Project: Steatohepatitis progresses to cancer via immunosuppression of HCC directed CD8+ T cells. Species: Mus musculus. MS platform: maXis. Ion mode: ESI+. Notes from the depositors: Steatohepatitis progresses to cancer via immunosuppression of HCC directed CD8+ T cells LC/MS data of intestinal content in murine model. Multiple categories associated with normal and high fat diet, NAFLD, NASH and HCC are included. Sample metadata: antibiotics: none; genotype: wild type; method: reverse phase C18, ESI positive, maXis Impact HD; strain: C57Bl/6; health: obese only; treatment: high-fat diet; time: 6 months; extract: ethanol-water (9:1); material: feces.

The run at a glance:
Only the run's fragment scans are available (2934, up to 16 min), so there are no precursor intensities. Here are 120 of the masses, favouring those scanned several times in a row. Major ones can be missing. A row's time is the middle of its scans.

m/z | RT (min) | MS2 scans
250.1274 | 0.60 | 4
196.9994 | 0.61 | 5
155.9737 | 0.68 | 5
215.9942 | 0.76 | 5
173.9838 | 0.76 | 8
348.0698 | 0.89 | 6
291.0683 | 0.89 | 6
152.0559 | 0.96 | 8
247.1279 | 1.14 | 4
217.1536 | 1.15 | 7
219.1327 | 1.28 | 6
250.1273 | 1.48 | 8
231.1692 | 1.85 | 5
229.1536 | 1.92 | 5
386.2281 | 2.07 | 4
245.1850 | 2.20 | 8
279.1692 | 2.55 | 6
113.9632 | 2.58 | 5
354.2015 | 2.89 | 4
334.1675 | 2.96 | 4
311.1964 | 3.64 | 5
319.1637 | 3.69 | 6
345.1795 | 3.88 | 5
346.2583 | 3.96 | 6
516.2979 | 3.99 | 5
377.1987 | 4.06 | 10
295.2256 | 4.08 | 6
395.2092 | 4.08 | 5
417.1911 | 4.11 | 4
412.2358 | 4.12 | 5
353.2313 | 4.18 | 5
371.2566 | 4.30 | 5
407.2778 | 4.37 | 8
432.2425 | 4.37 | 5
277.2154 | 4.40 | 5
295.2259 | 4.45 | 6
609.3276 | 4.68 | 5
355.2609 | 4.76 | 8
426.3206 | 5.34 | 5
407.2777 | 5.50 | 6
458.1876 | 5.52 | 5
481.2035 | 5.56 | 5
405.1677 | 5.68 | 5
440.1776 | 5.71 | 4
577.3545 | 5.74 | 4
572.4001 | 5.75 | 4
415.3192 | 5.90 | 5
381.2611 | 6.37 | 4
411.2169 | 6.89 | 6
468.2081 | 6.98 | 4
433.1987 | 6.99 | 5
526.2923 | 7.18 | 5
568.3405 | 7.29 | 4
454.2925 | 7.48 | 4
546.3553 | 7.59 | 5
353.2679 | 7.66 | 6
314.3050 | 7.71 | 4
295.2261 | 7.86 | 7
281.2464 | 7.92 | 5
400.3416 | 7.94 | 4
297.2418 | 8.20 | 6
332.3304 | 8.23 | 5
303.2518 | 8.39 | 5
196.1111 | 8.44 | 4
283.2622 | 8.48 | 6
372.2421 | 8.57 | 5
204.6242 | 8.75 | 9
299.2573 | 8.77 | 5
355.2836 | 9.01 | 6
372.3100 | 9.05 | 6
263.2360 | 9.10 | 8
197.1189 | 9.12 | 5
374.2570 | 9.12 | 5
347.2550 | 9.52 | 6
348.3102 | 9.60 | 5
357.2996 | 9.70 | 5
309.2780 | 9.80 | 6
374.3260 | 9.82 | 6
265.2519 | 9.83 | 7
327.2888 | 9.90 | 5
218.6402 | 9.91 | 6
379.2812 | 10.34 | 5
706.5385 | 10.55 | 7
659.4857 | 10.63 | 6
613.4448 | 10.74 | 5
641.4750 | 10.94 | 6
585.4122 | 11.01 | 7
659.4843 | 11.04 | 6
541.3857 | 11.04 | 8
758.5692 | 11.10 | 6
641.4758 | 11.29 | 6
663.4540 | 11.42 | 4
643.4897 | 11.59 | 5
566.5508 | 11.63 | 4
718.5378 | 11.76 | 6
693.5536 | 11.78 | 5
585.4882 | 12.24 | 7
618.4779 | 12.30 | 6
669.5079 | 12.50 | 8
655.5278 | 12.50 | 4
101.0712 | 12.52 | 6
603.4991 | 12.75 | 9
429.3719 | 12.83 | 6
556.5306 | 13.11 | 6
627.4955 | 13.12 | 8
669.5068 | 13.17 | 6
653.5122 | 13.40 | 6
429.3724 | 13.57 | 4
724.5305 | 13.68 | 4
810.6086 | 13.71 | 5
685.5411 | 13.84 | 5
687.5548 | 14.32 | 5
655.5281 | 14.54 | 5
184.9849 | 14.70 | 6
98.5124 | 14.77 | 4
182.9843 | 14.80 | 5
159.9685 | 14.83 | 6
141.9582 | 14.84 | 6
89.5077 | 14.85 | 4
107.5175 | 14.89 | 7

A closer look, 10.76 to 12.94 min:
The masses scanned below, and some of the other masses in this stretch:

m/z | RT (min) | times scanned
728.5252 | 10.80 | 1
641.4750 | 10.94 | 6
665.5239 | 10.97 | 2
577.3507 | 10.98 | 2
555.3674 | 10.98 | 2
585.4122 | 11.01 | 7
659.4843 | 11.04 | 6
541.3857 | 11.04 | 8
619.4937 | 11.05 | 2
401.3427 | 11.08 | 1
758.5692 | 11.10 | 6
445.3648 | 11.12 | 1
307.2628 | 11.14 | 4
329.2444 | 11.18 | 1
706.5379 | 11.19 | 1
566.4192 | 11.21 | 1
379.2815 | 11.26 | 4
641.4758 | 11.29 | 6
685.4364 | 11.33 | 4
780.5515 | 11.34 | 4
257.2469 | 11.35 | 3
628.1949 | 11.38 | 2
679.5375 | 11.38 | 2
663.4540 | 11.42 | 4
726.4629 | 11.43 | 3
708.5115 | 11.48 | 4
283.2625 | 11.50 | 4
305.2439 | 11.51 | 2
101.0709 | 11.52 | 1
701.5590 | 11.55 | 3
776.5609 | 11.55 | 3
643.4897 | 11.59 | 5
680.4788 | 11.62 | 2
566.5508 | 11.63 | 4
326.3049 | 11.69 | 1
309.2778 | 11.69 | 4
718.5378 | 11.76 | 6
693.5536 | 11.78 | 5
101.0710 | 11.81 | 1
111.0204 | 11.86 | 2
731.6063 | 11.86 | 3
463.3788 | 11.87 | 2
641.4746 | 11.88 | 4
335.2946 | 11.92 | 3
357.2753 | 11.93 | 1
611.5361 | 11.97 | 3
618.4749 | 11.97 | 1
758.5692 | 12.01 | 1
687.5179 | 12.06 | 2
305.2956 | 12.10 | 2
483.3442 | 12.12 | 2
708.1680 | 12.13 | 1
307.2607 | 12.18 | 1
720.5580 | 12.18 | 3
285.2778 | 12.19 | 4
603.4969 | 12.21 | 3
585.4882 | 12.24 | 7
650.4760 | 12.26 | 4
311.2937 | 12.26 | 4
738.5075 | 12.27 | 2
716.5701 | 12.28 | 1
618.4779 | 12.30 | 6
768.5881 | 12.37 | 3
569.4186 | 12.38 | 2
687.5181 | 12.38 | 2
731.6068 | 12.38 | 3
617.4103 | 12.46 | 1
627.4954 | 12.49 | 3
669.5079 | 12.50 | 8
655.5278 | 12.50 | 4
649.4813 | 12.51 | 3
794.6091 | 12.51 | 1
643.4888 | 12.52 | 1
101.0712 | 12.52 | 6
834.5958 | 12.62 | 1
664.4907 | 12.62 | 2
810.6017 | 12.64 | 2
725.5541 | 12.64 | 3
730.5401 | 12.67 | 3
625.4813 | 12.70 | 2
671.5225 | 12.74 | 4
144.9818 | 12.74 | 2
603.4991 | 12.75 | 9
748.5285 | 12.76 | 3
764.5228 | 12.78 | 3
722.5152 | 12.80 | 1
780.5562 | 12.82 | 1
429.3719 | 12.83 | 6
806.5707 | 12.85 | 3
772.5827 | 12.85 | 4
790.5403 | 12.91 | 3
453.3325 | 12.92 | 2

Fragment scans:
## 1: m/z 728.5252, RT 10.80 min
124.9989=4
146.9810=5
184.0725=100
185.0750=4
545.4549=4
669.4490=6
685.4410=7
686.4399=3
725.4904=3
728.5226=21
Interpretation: Lipid PC 32:3 (C40H74NO8P, [M+H]+); chains and positions are not fixed.
Peak assignments:
- 728.5226: C40H75NO8P+ precursor
- 669.4490: C37H66O8P+ (C3H9N lost)
- 545.4549: C35H61O4+ (C5H14NO4P lost)
- 184.0725: C5H15NO4P+
- 124.9989: C2H6O4P+

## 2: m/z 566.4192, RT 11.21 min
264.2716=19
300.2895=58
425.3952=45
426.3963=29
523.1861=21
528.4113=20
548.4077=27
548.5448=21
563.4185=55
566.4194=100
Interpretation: [M+H]+ of LPE 24:0, C29H60NO7P (rule-based lipid annotation). Branching and the place of the chain on the backbone are not determined.
Peak assignments:
- 566.4194: C29H61NO7P+ precursor
- 548.4077: C29H59NO6P+ (H2O lost)
- 300.2895: C18H38NO2+

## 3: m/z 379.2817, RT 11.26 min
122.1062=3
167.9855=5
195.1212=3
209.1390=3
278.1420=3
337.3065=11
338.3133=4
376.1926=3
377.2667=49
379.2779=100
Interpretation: Ranked ion formulas (unconfirmed): C23H39O4+ 0.09.

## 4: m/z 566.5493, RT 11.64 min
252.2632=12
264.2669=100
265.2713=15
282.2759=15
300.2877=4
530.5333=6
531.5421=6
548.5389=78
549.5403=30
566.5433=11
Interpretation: C36H71NO3, seen as [M+H]+: Cer 18:1;O2/18:0. Class: ceramide.
Peak assignments:
- 566.5433: C36H72NO3+ precursor
- 548.5389: C36H70NO2+ (H2O lost)
- 264.2669: C18H34N+

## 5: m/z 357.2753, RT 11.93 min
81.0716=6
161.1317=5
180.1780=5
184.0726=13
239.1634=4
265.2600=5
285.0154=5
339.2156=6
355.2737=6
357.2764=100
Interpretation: Low-mass fragments fit 161.1317 C12H17+.

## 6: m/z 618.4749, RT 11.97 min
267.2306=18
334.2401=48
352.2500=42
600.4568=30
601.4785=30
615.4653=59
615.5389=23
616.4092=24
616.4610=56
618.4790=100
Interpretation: Unknown.

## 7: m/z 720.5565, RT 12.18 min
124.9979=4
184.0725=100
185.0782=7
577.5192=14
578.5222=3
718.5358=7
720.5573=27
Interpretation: Lipid PC 31:0 (C39H78NO8P, [M+H]+); chains and positions are not fixed.
Peak assignments:
- 720.5573: C39H79NO8P+ precursor
- 577.5192: C37H69O4+
- 184.0725: C5H15NO4P+

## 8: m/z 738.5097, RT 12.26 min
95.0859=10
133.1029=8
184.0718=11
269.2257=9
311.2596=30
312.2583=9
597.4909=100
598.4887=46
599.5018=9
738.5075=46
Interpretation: Composition C41H73NO8P+; not identified further.

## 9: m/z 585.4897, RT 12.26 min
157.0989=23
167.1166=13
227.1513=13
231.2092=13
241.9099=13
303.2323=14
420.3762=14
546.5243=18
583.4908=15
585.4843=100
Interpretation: Ion formula probably C38H65O4+. A better scan would help confirm this.

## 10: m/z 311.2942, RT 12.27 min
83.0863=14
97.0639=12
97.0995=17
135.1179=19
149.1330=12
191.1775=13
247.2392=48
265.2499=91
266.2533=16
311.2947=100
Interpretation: Composition C20H39O2+; not identified further. A better scan would help confirm this. Some main peaks are unassigned, so the spectrum may be mixed.

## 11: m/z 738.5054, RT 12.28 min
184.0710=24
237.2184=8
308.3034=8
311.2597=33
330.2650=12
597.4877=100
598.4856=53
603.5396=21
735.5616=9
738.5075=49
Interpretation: Composition C41H73NO8P+; not identified further. Likely class: Glycerophospholipids.
Peak assignments:
- 738.5075: C41H73NO8P+ precursor
- 597.4877: C39H65O4+ (C2H8NO4P lost)
- 311.2597: C22H33N+•

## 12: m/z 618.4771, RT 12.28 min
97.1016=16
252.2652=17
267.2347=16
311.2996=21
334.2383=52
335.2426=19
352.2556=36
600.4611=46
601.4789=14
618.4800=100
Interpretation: Low-mass fragments fit 97.1016 C7H13+.

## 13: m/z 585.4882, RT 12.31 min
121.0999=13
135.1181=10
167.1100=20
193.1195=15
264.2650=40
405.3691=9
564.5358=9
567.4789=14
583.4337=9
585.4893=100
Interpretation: Composition C38H65O4+; not identified further. A better scan would help confirm this.

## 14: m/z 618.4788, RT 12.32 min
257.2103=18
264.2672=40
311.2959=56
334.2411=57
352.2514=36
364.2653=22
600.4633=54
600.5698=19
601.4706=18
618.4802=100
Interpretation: Unknown.

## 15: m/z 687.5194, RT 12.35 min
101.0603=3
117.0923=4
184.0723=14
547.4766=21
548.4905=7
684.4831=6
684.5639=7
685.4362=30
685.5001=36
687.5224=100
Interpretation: Low-mass fragments fit 101.0603 C5H9O2+.

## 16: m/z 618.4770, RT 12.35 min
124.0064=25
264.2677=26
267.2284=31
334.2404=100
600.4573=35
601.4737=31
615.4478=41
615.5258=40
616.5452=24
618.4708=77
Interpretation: Ion formula probably C34H68NO6S+. A better scan would help confirm this.

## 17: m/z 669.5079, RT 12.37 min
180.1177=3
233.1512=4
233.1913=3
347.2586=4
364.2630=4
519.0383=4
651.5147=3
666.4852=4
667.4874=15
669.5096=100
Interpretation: Unassigned.

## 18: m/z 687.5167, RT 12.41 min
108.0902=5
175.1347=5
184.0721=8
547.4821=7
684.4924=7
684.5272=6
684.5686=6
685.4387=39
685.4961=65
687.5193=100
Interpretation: No annotation.

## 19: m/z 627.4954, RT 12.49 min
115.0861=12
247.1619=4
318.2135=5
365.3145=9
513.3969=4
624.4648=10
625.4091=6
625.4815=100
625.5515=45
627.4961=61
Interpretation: Ion formula probably C40H67O5+. A better scan would help confirm this.

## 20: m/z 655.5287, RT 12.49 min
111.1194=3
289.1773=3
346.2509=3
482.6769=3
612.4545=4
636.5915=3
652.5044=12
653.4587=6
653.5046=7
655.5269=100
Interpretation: No annotation.

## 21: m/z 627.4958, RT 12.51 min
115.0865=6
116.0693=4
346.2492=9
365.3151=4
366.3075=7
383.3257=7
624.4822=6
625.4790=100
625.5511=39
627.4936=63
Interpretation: Ion formula probably C40H67O5+. A better scan would help confirm this.

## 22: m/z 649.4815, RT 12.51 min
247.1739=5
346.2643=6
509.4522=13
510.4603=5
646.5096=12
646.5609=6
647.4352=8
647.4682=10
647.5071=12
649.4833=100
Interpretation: Unassigned.

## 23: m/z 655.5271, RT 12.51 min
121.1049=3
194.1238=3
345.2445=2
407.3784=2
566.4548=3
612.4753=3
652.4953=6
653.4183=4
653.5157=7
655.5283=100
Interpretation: Ion formula probably C42H71O5+.

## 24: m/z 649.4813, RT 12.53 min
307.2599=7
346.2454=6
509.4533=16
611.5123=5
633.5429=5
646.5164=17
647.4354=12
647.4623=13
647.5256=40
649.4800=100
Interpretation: Unknown.

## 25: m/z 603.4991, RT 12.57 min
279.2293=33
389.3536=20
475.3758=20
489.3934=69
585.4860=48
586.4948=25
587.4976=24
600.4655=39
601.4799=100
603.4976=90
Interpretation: Ion formula probably C38H67O5+. A better scan would help confirm this.

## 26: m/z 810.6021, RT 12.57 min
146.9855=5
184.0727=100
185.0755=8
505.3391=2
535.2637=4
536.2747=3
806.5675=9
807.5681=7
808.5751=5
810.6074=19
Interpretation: C46H85NO8P+; most likely C46H84NO8P as [M+H]+. No structure assigned. Likely class: Glycerophospholipids. A better scan would help confirm this.
Peak assignments:
- 810.6074: C46H85NO8P+ precursor
- 184.0727: C5H15NO4P+

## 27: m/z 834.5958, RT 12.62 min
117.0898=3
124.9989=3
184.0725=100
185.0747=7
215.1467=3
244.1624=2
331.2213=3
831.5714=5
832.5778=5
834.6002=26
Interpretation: [M+H]+ of PC 40:6, C48H84NO8P (rule-based lipid annotation). Sum composition; the individual chains are not resolved.
Peak assignments:
- 834.6002: C48H85NO8P+ precursor
- 184.0725: C5H15NO4P+

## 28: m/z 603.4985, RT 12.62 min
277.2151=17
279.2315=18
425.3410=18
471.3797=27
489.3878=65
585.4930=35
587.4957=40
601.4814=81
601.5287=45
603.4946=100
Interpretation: Ion formula probably C38H67O5+.

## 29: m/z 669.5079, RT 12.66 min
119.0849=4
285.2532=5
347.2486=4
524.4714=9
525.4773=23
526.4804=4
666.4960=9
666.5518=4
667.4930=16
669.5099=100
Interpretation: Low-mass fragments fit 119.0849 C9H11+.

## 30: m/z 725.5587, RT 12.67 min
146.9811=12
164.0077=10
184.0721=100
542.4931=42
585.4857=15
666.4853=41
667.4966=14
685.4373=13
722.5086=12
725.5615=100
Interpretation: A weak lead: SM 36:4;O2, C41H77N2O6P, [M+H]+.
Peak assignments:
- 725.5615: C41H78N2O6P+ precursor
- 666.4853: C38H69NO6P+ (C3H9N lost)
- 542.4931: C36H64NO2+ (C5H14NO4P lost)
- 184.0721: C5H15NO4P+

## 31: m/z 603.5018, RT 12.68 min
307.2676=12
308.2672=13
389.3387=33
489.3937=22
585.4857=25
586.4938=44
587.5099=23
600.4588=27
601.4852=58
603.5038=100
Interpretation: Unknown.

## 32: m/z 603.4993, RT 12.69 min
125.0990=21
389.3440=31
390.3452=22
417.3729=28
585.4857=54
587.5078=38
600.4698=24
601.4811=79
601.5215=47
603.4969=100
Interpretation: Ion formula probably C38H67O5+. A better scan would help confirm this.

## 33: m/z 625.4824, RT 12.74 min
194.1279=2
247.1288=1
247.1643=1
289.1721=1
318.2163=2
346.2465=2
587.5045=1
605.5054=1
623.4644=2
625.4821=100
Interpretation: Ion formula probably C38H66NaO5+. This ion alone may not settle the call.
Peak assignments:
- 625.4821: C38H66NaO5+ precursor
- 247.1288: C13H20NaO3+

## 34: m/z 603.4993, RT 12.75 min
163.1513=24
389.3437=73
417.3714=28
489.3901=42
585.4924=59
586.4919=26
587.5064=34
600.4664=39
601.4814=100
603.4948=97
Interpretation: Composition C38H67O5+; not identified further. A better scan would help confirm this.

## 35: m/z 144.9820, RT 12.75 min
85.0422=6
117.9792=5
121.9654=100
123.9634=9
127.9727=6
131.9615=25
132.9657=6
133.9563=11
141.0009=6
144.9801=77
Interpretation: Reads as inorganic or metal-containing ion.

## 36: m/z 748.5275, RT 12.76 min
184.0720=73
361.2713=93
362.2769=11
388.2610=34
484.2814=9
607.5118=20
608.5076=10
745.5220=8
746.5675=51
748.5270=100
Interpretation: Ion formula probably C43H75NO7P+. Likely class: Glycerophospholipids.
Peak assignments:
- 748.5270: C43H75NO7P+ precursor
- 484.2814: C25H43NO6P+
- 361.2713: C23H37O3+
- 184.0720: C5H15NO4P+

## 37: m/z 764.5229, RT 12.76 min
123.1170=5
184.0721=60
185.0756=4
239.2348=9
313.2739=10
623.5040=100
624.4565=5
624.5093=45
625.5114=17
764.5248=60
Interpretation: Composition C43H75NO8P+; not identified further. Likely class: Glycerophospholipids.
Peak assignments:
- 764.5248: C43H75NO8P+ precursor
- 624.4565: C32H67NO8P+ (C11H8 lost)
- 623.5040: C41H67O4+ (C2H8NO4P lost)
- 313.2739: C19H37O3+
- 184.0721: C5H15NO4P+
- 123.1170: C9H15+

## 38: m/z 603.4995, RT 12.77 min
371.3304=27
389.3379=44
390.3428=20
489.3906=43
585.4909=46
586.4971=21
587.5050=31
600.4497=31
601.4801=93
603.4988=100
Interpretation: Ion formula probably C38H67O5+. A better scan would help confirm this.

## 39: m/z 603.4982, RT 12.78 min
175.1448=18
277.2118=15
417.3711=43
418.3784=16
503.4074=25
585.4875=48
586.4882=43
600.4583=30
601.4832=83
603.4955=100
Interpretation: Ion formula probably C38H67O5+.

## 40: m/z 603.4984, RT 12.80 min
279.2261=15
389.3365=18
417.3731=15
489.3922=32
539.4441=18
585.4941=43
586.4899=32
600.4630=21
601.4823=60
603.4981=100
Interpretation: Ion formula probably C38H67O5+.

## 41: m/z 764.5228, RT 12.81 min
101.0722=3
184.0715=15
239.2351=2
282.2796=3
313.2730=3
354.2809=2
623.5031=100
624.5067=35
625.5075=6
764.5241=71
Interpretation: Ion formula probably C43H75NO8P+. Likely class: Glycerophospholipids. A better scan would help confirm this.
Peak assignments:
- 764.5241: C43H75NO8P+ precursor
- 623.5031: C41H67O4+ (C2H8NO4P lost)

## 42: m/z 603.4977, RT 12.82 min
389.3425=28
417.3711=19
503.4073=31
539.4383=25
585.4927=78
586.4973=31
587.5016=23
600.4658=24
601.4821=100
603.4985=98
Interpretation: Composition C38H67O5+; not identified further.

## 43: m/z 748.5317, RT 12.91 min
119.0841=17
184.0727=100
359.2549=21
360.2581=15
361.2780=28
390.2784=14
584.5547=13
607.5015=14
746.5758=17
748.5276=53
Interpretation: No confident match or formula.

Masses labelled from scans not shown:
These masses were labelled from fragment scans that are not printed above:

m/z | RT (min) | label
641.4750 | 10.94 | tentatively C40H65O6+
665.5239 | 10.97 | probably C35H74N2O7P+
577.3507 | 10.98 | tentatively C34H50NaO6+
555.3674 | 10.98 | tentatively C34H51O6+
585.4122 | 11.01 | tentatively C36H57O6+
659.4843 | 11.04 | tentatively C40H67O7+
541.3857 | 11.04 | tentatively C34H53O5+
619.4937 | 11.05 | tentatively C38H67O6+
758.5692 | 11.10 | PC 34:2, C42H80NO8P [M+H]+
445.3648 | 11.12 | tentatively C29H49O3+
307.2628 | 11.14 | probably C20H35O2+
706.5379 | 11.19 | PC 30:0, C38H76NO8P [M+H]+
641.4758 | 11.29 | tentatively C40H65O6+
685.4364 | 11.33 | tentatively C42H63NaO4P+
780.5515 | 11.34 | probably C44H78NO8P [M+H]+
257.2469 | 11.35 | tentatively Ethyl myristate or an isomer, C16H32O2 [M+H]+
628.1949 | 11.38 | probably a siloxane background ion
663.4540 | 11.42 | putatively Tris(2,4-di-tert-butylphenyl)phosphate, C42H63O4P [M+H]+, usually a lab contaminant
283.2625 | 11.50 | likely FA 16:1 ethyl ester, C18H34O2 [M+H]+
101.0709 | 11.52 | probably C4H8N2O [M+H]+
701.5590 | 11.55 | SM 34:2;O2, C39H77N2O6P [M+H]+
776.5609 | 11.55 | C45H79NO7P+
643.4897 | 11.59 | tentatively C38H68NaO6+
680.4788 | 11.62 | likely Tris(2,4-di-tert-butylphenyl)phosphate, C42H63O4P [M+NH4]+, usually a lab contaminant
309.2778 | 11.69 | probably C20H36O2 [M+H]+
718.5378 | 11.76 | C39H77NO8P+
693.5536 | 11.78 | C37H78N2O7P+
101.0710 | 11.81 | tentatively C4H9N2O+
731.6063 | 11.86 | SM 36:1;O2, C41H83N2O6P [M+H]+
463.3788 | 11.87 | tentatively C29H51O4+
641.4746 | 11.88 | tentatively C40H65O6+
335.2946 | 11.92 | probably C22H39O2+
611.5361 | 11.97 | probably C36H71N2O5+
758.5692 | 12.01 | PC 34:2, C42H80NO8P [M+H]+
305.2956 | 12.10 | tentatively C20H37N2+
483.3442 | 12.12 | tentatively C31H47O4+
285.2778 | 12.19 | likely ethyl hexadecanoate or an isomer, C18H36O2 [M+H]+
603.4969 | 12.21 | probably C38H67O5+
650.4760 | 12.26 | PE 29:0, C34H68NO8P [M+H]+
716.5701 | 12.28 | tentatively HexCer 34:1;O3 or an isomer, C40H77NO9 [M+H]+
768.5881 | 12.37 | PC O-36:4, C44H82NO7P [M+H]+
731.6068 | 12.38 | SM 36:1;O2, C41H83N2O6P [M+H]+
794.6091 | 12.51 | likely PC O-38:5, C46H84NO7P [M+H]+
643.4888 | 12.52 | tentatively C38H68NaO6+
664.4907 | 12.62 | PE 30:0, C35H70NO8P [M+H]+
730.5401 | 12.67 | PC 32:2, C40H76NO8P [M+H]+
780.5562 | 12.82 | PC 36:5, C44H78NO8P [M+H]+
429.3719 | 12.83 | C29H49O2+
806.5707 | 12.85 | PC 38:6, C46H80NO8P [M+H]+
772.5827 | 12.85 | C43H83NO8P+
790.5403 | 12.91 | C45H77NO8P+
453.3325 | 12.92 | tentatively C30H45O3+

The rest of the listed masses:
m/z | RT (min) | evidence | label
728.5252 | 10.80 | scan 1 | PC 32:3, C40H74NO8P [M+H]+
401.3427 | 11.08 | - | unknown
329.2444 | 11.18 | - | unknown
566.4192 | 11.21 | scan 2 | LPE 24:0, C29H60NO7P [M+H]+
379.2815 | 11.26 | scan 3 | unknown
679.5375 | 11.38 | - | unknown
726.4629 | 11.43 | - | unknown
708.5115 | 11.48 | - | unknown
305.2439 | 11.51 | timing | probably [M+Na]+ of the molecule that gives 283.2625 (likely FA 16:1 ethyl ester)
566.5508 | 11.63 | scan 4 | putatively Cer 18:1;O2/18:0, C36H71NO3 [M+H]+
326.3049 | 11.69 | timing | probably [M+NH4]+ of the molecule that gives 309.2778 (C20H36O2)
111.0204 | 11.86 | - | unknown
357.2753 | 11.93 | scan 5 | unknown
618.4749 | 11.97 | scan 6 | unknown
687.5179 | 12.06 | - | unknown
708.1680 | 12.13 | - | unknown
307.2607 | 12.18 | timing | probably [M+Na]+ of the molecule that gives 285.2778 (likely ethyl hexadecanoate or an isomer)
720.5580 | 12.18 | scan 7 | PC 31:0, C39H78NO8P [M+H]+
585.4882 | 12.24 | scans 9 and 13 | tentatively C38H65O4+
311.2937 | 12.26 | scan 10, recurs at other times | probably C20H39O2+ (the spectrum may be mixed) (perhaps background, or a peak's tail)
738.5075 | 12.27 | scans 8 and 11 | probably C41H73NO8P+
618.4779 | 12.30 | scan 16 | tentatively C34H68NO6S+
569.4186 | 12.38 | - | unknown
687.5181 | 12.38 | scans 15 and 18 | unknown
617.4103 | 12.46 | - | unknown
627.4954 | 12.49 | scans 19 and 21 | tentatively C40H67O5+
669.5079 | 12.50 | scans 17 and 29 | unknown
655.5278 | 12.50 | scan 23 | tentatively C42H71O5+
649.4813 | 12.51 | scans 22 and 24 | unknown
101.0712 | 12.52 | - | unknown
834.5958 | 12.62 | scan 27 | PC 40:6, C48H84NO8P [M+H]+
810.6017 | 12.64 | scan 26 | probably C46H84NO8P [M+H]+
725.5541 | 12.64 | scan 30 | tentatively SM 36:4;O2, C41H77N2O6P [M+H]+
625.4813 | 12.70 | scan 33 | tentatively C38H66NaO5+
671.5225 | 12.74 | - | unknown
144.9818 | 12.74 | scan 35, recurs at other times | probably an inorganic or metal-containing ion (perhaps background, or a peak's tail)
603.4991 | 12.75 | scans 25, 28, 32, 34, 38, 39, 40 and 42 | tentatively C38H67O5+
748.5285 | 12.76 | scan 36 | tentatively C43H75NO7P+
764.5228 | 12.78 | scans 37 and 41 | C43H75NO8P+
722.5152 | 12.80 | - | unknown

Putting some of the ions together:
- At 11.50 min, 2 masses probably come from one molecule, likely FA 16:1 ethyl ester (C18H34O2): 283.2625 [M+H]+ and 305.2439 [M+Na]+.
- At 11.69 min, 2 masses probably come from one molecule, C20H36O2: 309.2778 [M+H]+ and 326.3049 [M+NH4]+.
- At 12.19 min, 2 masses probably come from one molecule, likely ethyl hexadecanoate or an isomer (C18H36O2): 285.2778 [M+H]+ and 307.2607 [M+Na]+.